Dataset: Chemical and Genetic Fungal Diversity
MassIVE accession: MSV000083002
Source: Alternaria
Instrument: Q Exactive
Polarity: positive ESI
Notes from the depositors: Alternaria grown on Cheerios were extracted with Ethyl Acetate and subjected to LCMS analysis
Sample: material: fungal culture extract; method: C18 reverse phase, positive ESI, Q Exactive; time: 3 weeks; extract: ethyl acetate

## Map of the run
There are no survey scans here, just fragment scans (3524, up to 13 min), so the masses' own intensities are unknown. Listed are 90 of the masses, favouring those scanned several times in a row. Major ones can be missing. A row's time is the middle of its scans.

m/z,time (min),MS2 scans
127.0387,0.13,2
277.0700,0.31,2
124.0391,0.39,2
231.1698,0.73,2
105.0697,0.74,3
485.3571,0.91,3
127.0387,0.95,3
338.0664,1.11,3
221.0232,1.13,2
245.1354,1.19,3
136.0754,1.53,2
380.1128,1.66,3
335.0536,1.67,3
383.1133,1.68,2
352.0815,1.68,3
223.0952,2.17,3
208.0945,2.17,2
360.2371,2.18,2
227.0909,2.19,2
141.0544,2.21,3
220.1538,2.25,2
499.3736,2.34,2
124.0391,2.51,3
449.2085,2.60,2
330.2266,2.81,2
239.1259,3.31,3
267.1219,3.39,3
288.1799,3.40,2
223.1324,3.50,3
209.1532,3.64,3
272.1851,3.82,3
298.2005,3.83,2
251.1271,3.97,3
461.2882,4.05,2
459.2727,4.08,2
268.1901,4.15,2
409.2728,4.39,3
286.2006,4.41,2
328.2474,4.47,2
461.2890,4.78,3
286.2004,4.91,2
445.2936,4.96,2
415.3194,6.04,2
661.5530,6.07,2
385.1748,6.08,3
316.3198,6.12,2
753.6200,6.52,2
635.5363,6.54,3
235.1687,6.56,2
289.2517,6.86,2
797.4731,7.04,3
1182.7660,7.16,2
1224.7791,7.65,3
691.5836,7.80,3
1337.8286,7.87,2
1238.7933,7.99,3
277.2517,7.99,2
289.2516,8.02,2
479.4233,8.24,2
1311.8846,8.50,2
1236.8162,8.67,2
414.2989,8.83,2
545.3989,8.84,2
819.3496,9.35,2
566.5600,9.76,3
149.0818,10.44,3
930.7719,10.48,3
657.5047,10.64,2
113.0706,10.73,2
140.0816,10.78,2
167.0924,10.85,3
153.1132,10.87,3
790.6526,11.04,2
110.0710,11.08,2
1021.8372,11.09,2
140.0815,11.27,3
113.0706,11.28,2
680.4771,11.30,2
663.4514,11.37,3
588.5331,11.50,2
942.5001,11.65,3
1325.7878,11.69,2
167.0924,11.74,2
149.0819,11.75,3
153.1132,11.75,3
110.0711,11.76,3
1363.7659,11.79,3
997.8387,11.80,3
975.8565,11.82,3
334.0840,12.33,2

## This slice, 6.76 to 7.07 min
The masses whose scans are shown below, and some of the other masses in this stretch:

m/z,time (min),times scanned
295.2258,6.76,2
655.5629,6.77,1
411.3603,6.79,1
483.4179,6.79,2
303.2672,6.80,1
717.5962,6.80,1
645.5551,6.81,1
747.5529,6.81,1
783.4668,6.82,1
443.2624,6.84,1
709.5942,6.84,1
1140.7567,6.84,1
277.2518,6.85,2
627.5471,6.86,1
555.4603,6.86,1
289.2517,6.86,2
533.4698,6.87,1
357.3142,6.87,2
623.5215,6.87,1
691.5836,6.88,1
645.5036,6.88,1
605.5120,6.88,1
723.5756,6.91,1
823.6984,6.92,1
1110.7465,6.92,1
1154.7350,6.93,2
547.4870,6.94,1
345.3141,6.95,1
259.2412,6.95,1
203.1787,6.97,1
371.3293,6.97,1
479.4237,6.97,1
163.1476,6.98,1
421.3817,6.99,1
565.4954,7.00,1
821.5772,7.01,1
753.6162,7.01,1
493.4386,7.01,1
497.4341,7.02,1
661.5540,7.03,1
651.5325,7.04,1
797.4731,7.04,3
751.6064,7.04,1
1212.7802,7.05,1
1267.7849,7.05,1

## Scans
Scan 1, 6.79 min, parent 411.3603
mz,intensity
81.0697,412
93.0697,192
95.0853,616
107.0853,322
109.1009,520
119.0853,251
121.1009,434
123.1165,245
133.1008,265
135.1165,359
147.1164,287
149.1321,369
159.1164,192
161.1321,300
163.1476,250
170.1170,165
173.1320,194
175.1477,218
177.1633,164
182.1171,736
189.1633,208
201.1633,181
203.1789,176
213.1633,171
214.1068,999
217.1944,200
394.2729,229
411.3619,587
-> Ion formula C29H47O+; adduct and structure open. A better scan would help confirm this.
Fragment ions: 411.3619: precursor; 217.1944: C16H25+; 213.1633: C16H21+; 203.1789: C15H23+; 201.1633: C15H21+; 189.1633: C14H21+; 177.1633: C13H21+; 175.1477: C13H19+; 173.1320: C13H17+; 163.1476: C12H19+; 161.1321: C12H17+; 159.1164: C12H15+; 149.1321: C11H17+; 147.1164: C11H15+; 135.1165: C10H15+; 133.1008: C10H13+; 119.0853: C9H11+; 109.1009: C8H13+; 107.0853: C8H11+; 95.0853: C7H11+; 93.0697: C7H9+; 81.0697: C6H9+

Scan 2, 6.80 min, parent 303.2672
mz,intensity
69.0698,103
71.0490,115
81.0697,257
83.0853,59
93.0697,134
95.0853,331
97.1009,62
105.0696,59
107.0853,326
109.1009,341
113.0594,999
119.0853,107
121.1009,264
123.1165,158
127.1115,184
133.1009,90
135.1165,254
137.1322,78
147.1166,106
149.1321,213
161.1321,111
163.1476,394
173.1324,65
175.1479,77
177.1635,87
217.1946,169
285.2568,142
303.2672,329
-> Ion formula C21H35O+; adduct and structure open.
Fragment ions: 303.2672: precursor; 285.2568: C21H33+ loss of H2O; 217.1946: C16H25+ loss of C5H10O; 177.1635: C13H21+; 175.1479: C13H19+; 173.1324: C13H17+; 163.1476: C12H19+; 161.1321: C12H17+; 149.1321: C11H17+; 147.1166: C11H15+; 137.1322: C10H17+; 135.1165: C10H15+; 133.1009: C10H13+; 127.1115: C8H15O+; 119.0853: C9H11+; 109.1009: C8H13+; 107.0853: C8H11+; 105.0696: C8H9+; 97.1009: C7H13+; 95.0853: C7H11+; 93.0697: C7H9+; 83.0853: C6H11+; 81.0697: C6H9+; 71.0490: C4H7O+; 69.0698: C5H9+

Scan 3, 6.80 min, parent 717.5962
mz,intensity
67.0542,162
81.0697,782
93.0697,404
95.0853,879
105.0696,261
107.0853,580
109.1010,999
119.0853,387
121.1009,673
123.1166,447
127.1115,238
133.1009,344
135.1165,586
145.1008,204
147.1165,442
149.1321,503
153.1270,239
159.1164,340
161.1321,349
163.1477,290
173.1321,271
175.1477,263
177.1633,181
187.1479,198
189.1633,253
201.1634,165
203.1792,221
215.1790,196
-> Candidate ion formulas, none certain: C40H81N2O8+, score 0.69. Assuming C40H81N2O8+: fragment formulas: 215.1790 C16H23+, 203.1792 C15H23+, 201.1634 C15H21+, 189.1633 C14H21+, 187.1479 C14H19+, 177.1633 C13H21+, 175.1477 C13H19+, 173.1321 C13H17+, 163.1477 C12H19+, 161.1321 C12H17+, 159.1164 C12H15+, 153.1270 C10H17O+, 149.1321 C11H17+, 147.1165 C11H15+, 145.1008 C11H13+, 135.1165 C10H15+, 133.1009 C10H13+, 127.1115 C8H15O+, 119.0853 C9H11+, 109.1010 C8H13+, 107.0853 C8H11+, 105.0696 C8H9+, 95.0853 C7H11+, 93.0697 C7H9+, 81.0697 C6H9+, 67.0542 C5H7+. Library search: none.

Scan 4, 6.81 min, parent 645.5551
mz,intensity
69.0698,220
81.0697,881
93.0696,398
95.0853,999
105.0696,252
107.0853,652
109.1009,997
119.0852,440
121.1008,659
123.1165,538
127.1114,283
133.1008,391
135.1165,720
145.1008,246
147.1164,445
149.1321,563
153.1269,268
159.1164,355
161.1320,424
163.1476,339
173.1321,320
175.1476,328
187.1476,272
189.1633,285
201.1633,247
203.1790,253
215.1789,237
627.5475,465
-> Candidate ion formulas, none certain: C40H73N2O4+, score 0.72; C38H78O5P+, score 0.23. The first would be C40H72N2O4 as [M+H]+. Assuming C40H73N2O4+: assigned ions: 215.1789 C16H23+, 203.1790 C15H23+, 201.1633 C15H21+, 189.1633 C14H21+, 187.1476 C14H19+, 175.1476 C13H19+, 173.1321 C13H17+, 163.1476 C12H19+, 161.1320 C12H17+, 159.1164 C12H15+, 153.1269 C10H17O+, 149.1321 C11H17+, 147.1164 C11H15+, 145.1008 C11H13+, 135.1165 C10H15+, 133.1008 C10H13+, 127.1114 C8H15O+, 119.0852 C9H11+, 109.1009 C8H13+, 107.0853 C8H11+, 105.0696 C8H9+, 95.0853 C7H11+, 93.0696 C7H9+, 81.0697 C6H9+, 69.0698 C5H9+. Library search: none.

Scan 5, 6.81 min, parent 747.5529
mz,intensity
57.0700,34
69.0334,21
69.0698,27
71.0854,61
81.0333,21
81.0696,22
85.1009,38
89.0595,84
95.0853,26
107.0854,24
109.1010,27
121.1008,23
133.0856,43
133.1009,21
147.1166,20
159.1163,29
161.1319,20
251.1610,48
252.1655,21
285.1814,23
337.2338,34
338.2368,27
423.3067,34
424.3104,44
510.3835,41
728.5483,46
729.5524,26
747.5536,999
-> Small ions: 161.1319 C12H17+, 159.1163 C12H15+, 147.1166 C11H15+, 133.1009 C10H13+, 133.0856 C6H13O3+, 109.1010 C8H13+, 107.0854 C8H11+, 95.0853 C7H11+, 89.0595 C4H9O2+, 85.1009 C6H13+, 81.0696 C6H9+, 81.0333 C5H5O+, 71.0854 C5H11+, 69.0698 C5H9+, 69.0334 C4H5O+, 57.0700 C4H9+. Formula: undetermined. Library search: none.

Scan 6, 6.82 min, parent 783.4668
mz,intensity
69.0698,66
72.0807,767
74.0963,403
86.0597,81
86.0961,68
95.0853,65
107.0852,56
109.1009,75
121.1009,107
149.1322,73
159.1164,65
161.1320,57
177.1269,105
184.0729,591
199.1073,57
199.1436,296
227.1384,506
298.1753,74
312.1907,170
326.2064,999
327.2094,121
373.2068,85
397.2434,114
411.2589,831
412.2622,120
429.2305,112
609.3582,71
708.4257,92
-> Small ions: 161.1320 C12H17+, 159.1164 C12H15+, 149.1322 C11H17+, 109.1009 C8H13+, 107.0852 C8H11+, 95.0853 C7H11+, 86.0961 C5H12N+, 86.0597 C4H8NO+, 74.0963 C4H12N+, 72.0807 C4H10N+, 69.0698 C5H9+. Formula: undetermined. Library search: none.

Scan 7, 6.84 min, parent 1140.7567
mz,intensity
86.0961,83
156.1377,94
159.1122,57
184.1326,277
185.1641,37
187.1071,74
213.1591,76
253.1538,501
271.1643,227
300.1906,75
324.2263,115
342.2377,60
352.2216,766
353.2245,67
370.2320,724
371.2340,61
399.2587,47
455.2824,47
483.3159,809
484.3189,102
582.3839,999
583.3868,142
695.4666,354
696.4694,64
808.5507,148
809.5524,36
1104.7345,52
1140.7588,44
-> Small ions: 159.1122 C7H15N2O2+, 156.1377 C9H18NO+, 86.0961 C5H12N+. Formula: undetermined. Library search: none.

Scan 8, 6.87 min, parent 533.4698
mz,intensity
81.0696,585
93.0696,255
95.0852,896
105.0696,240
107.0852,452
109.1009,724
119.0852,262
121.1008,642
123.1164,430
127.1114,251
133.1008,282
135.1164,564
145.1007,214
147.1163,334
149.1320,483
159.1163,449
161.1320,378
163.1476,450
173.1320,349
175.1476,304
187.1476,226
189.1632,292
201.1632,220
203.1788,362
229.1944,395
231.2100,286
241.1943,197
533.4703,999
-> Candidate ion formulas, none certain: C38H61O+, score 0.87; C30H65N2O3S+, score 0.10. Assuming C38H61O+: fragment formulas: 241.1943 C18H25+, 231.2100 C17H27+, 229.1944 C17H25+, 203.1788 C15H23+, 201.1632 C15H21+, 189.1632 C14H21+, 187.1476 C14H19+, 175.1476 C13H19+, 173.1320 C13H17+, 163.1476 C12H19+, 161.1320 C12H17+, 159.1163 C12H15+, 149.1320 C11H17+, 147.1163 C11H15+, 145.1007 C11H13+, 135.1164 C10H15+, 133.1008 C10H13+, 127.1114 C8H15O+, 119.0852 C9H11+, 109.1009 C8H13+, 107.0852 C8H11+, 105.0696 C8H9+, 95.0852 C7H11+, 93.0696 C7H9+, 81.0696 C6H9+. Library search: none.

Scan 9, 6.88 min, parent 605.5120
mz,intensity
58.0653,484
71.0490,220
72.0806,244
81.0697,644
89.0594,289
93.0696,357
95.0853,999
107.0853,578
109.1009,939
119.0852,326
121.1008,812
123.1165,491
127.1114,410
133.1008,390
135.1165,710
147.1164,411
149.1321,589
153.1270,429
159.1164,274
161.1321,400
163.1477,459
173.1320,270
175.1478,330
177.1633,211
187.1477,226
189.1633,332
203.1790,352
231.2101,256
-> Small ions: 173.1320 C13H17+, 163.1477 C12H19+, 161.1321 C12H17+, 159.1164 C12H15+, 153.1270 C10H17O+, 149.1321 C11H17+, 147.1164 C11H15+, 135.1165 C10H15+, 133.1008 C10H13+, 127.1114 C8H15O+, 119.0852 C9H11+, 109.1009 C8H13+, 107.0853 C8H11+, 95.0853 C7H11+, 93.0696 C7H9+, 89.0594 C4H9O2+, 81.0697 C6H9+, 72.0806 C4H10N+, 71.0490 C4H7O+, 58.0653 C3H8N+. Formula: undetermined. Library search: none.

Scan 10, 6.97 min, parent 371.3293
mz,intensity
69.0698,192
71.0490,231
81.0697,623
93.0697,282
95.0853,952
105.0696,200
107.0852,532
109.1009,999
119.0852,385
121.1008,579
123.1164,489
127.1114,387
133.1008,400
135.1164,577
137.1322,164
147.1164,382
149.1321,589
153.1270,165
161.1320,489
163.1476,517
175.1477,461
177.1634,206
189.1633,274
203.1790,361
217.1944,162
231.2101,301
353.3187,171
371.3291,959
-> Level 3: related to the [M+H-2H2O]+ ion of Protopanaxadiol, CC(C)=CCCC(C)(O)C1CCC2(C)C1C(O)CC1C3(C)CCC(O)C(C)(C)C3CCC12C, with -C4H6 (-54.0470 Da). Ion formula C26H43O+. The scaffold is a hypothesis.
Fragment ions: 371.3291: precursor; 353.3187: C26H41+ loss of H2O; 231.2101: C17H27+; 217.1944: C16H25+; 203.1790: C15H23+; 189.1633: C14H21+; 177.1634: C13H21+; 175.1477: C13H19+; 163.1476: C12H19+; 161.1320: C12H17+; 153.1270: C10H17O+; 149.1321: C11H17+; 147.1164: C11H15+; 137.1322: C10H17+; 135.1164: C10H15+; 133.1008: C10H13+; 119.0852: C9H11+; 109.1009: C8H13+; 107.0852: C8H11+; 105.0696: C8H9+; 95.0853: C7H11+; 93.0697: C7H9+; 81.0697: C6H9+; 69.0698: C5H9+

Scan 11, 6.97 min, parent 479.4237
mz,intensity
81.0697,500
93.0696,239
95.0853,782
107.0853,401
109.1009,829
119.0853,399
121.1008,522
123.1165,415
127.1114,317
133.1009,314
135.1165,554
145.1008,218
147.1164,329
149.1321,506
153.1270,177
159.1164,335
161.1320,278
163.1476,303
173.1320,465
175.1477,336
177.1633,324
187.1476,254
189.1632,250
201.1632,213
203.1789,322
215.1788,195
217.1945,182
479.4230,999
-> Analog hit: Protopanaxadiol | CC(C)=CCCC(C)(O)C1CCC2(C)C1C(O)CC1C3(C)CCC(O)C(C)(C)C3CCC12C | [M+H-2H2O]+ | delta +54.0470 | +C4H6. That gives C34H55O+. The scaffold is a hypothesis.
Fragment ions: 479.4230: precursor; 217.1945: C16H25+; 215.1788: C16H23+; 203.1789: C15H23+; 201.1632: C15H21+; 189.1632: C14H21+; 187.1476: C14H19+; 177.1633: C13H21+; 175.1477: C13H19+; 173.1320: C13H17+; 163.1476: C12H19+; 161.1320: C12H17+; 159.1164: C12H15+; 149.1321: C11H17+; 147.1164: C11H15+; 145.1008: C11H13+; 135.1165: C10H15+; 133.1009: C10H13+; 119.0853: C9H11+; 109.1009: C8H13+; 107.0853: C8H11+; 95.0853: C7H11+; 93.0696: C7H9+; 81.0697: C6H9+

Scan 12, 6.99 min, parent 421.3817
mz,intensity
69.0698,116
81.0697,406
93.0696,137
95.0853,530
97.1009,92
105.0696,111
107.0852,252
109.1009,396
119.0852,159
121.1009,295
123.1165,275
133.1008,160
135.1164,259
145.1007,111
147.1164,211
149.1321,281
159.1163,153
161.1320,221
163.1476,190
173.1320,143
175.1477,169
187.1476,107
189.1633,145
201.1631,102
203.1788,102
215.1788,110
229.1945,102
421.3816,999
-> Ion formula C31H49+; adduct and structure open.
Fragment ions: 421.3816: precursor; 229.1945: C17H25+; 215.1788: C16H23+; 203.1788: C15H23+; 201.1631: C15H21+; 189.1633: C14H21+; 187.1476: C14H19+; 175.1477: C13H19+; 173.1320: C13H17+; 163.1476: C12H19+; 161.1320: C12H17+; 159.1163: C12H15+; 149.1321: C11H17+; 147.1164: C11H15+; 145.1007: C11H13+; 135.1164: C10H15+; 133.1008: C10H13+; 119.0852: C9H11+; 109.1009: C8H13+; 107.0852: C8H11+; 105.0696: C8H9+; 97.1009: C7H13+; 95.0853: C7H11+; 93.0696: C7H9+; 81.0697: C6H9+; 69.0698: C5H9+

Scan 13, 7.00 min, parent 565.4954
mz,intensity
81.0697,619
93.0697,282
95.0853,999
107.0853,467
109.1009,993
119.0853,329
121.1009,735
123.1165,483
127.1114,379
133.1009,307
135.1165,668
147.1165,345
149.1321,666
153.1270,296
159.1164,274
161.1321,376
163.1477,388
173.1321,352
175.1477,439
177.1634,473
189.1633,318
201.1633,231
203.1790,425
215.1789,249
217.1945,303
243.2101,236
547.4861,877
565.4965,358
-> The ion is best explained as C39H65O2+.
Fragment ions: 565.4965: precursor; 547.4861: C39H63O+ loss of H2O; 243.2101: C18H27+; 217.1945: C16H25+; 215.1789: C16H23+; 203.1790: C15H23+; 201.1633: C15H21+; 189.1633: C14H21+; 177.1634: C13H21+; 175.1477: C13H19+; 173.1321: C13H17+; 163.1477: C12H19+; 161.1321: C12H17+; 159.1164: C12H15+; 153.1270: C10H17O+; 149.1321: C11H17+; 147.1165: C11H15+; 135.1165: C10H15+; 133.1009: C10H13+; 127.1114: C8H15O+; 119.0853: C9H11+; 109.1009: C8H13+; 107.0853: C8H11+; 95.0853: C7H11+; 93.0697: C7H9+; 81.0697: C6H9+

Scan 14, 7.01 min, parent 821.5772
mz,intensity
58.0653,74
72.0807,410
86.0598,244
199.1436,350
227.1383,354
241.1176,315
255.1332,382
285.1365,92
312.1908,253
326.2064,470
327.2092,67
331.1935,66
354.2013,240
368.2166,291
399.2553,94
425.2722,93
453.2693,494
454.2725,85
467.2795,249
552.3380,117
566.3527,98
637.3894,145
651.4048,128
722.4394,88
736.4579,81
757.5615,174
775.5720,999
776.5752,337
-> Neutral losses: CH2O2 to 775.5720, CH2O2 + H2O to 757.5615. Small ions: 86.0598 C4H8NO+, 72.0807 C4H10N+, 58.0653 C3H8N+. Formula: undetermined. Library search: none.

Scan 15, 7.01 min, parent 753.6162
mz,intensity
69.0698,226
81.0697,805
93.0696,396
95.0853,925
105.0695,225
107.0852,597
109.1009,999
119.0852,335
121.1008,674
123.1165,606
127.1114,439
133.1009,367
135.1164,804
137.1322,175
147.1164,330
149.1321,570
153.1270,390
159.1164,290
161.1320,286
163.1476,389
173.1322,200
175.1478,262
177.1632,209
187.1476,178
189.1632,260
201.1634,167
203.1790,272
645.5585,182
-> Candidate ion formulas, none certain: C52H81O3+, score 0.67. The first would be C52H80O3 as [M+H]+. Assuming C52H81O3+: fragment formulas: 645.5585 C45H73O2+, 203.1790 C15H23+, 201.1634 C15H21+, 189.1632 C14H21+, 187.1476 C14H19+, 177.1632 C13H21+, 175.1478 C13H19+, 173.1322 C13H17+, 163.1476 C12H19+, 161.1320 C12H17+, 159.1164 C12H15+, 153.1270 C10H17O+, 149.1321 C11H17+, 147.1164 C11H15+, 137.1322 C10H17+, 135.1164 C10H15+, 133.1009 C10H13+, 127.1114 C8H15O+, 119.0852 C9H11+, 109.1009 C8H13+, 107.0852 C8H11+, 105.0695 C8H9+, 95.0853 C7H11+, 93.0696 C7H9+, 81.0697 C6H9+, 69.0698 C5H9+. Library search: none.

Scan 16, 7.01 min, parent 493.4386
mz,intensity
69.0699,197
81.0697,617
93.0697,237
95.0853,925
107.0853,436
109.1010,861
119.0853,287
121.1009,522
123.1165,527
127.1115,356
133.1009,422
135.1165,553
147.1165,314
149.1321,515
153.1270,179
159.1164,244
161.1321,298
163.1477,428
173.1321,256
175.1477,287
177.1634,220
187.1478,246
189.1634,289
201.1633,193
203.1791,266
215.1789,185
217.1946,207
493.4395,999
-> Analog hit: Protopanaxadiol | CC(C)=CCCC(C)(O)C1CCC2(C)C1C(O)CC1C3(C)CCC(O)C(C)(C)C3CCC12C | [M+H-2H2O]+ | delta +68.0626 | +C5H8. Ion formula C35H57O+. The formula is firmer than the structure.
Fragment ions: 493.4395: precursor; 217.1946: C16H25+; 215.1789: C16H23+; 203.1791: C15H23+; 201.1633: C15H21+; 189.1634: C14H21+; 187.1478: C14H19+; 177.1634: C13H21+; 175.1477: C13H19+; 173.1321: C13H17+; 163.1477: C12H19+; 161.1321: C12H17+; 159.1164: C12H15+; 149.1321: C11H17+; 147.1165: C11H15+; 135.1165: C10H15+; 133.1009: C10H13+; 119.0853: C9H11+; 109.1010: C8H13+; 107.0853: C8H11+; 95.0853: C7H11+; 93.0697: C7H9+; 81.0697: C6H9+; 69.0699: C5H9+

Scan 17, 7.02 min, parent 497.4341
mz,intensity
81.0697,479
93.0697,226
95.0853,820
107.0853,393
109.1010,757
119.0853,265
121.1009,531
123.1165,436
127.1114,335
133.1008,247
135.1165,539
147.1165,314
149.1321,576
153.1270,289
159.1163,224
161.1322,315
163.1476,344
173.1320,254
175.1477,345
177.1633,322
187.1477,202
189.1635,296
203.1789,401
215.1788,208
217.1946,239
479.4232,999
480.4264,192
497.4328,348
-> Neutral losses: H2O to 479.4232. Small ions: 173.1320 C13H17+, 163.1476 C12H19+, 161.1322 C12H17+, 159.1163 C12H15+, 153.1270 C10H17O+, 149.1321 C11H17+, 147.1165 C11H15+, 135.1165 C10H15+, 133.1008 C10H13+, 127.1114 C8H15O+, 119.0853 C9H11+, 109.1010 C8H13+, 107.0853 C8H11+, 95.0853 C7H11+, 93.0697 C7H9+, 81.0697 C6H9+. Formula: undetermined. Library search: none.

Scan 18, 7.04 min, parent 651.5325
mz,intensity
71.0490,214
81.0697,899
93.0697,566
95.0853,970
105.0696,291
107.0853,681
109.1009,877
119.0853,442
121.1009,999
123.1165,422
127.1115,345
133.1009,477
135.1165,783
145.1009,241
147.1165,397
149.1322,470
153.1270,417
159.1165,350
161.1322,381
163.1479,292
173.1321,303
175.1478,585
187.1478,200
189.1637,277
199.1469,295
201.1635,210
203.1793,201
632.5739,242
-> Small ions: 173.1321 C13H17+, 163.1479 C12H19+, 161.1322 C12H17+, 159.1165 C12H15+, 153.1270 C10H17O+, 149.1322 C11H17+, 147.1165 C11H15+, 145.1009 C11H13+, 135.1165 C10H15+, 133.1009 C10H13+, 127.1115 C8H15O+, 119.0853 C9H11+, 109.1009 C8H13+, 107.0853 C8H11+, 105.0696 C8H9+, 95.0853 C7H11+, 93.0697 C7H9+, 81.0697 C6H9+, 71.0490 C4H7O+. Formula: undetermined. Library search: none.

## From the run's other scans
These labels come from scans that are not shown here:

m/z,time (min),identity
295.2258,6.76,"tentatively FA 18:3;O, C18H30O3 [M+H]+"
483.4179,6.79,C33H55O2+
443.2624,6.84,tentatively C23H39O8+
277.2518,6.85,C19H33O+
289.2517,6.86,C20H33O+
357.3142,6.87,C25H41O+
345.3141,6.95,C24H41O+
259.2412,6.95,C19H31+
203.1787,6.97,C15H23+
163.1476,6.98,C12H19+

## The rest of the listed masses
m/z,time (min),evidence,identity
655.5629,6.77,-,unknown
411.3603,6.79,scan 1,probably C29H47O+
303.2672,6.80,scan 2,C21H35O+
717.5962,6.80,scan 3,unknown
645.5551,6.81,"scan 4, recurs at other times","unknown (perhaps background, or a peak's tail)"
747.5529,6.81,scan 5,unknown
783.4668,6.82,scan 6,unknown
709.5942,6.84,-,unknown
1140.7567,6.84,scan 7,unknown
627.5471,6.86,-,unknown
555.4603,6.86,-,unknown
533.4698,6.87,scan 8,unknown
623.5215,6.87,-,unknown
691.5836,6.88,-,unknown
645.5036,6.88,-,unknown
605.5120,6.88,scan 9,unknown
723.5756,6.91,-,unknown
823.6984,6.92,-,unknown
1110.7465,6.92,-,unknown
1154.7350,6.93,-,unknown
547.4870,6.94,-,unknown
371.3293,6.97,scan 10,C26H43O+
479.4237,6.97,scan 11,C34H55O+
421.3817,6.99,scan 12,C31H49+
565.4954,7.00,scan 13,C39H65O2+
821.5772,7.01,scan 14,unknown
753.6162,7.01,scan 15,unknown
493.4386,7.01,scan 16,C35H57O+
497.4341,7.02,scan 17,unknown
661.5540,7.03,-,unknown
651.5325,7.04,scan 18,unknown
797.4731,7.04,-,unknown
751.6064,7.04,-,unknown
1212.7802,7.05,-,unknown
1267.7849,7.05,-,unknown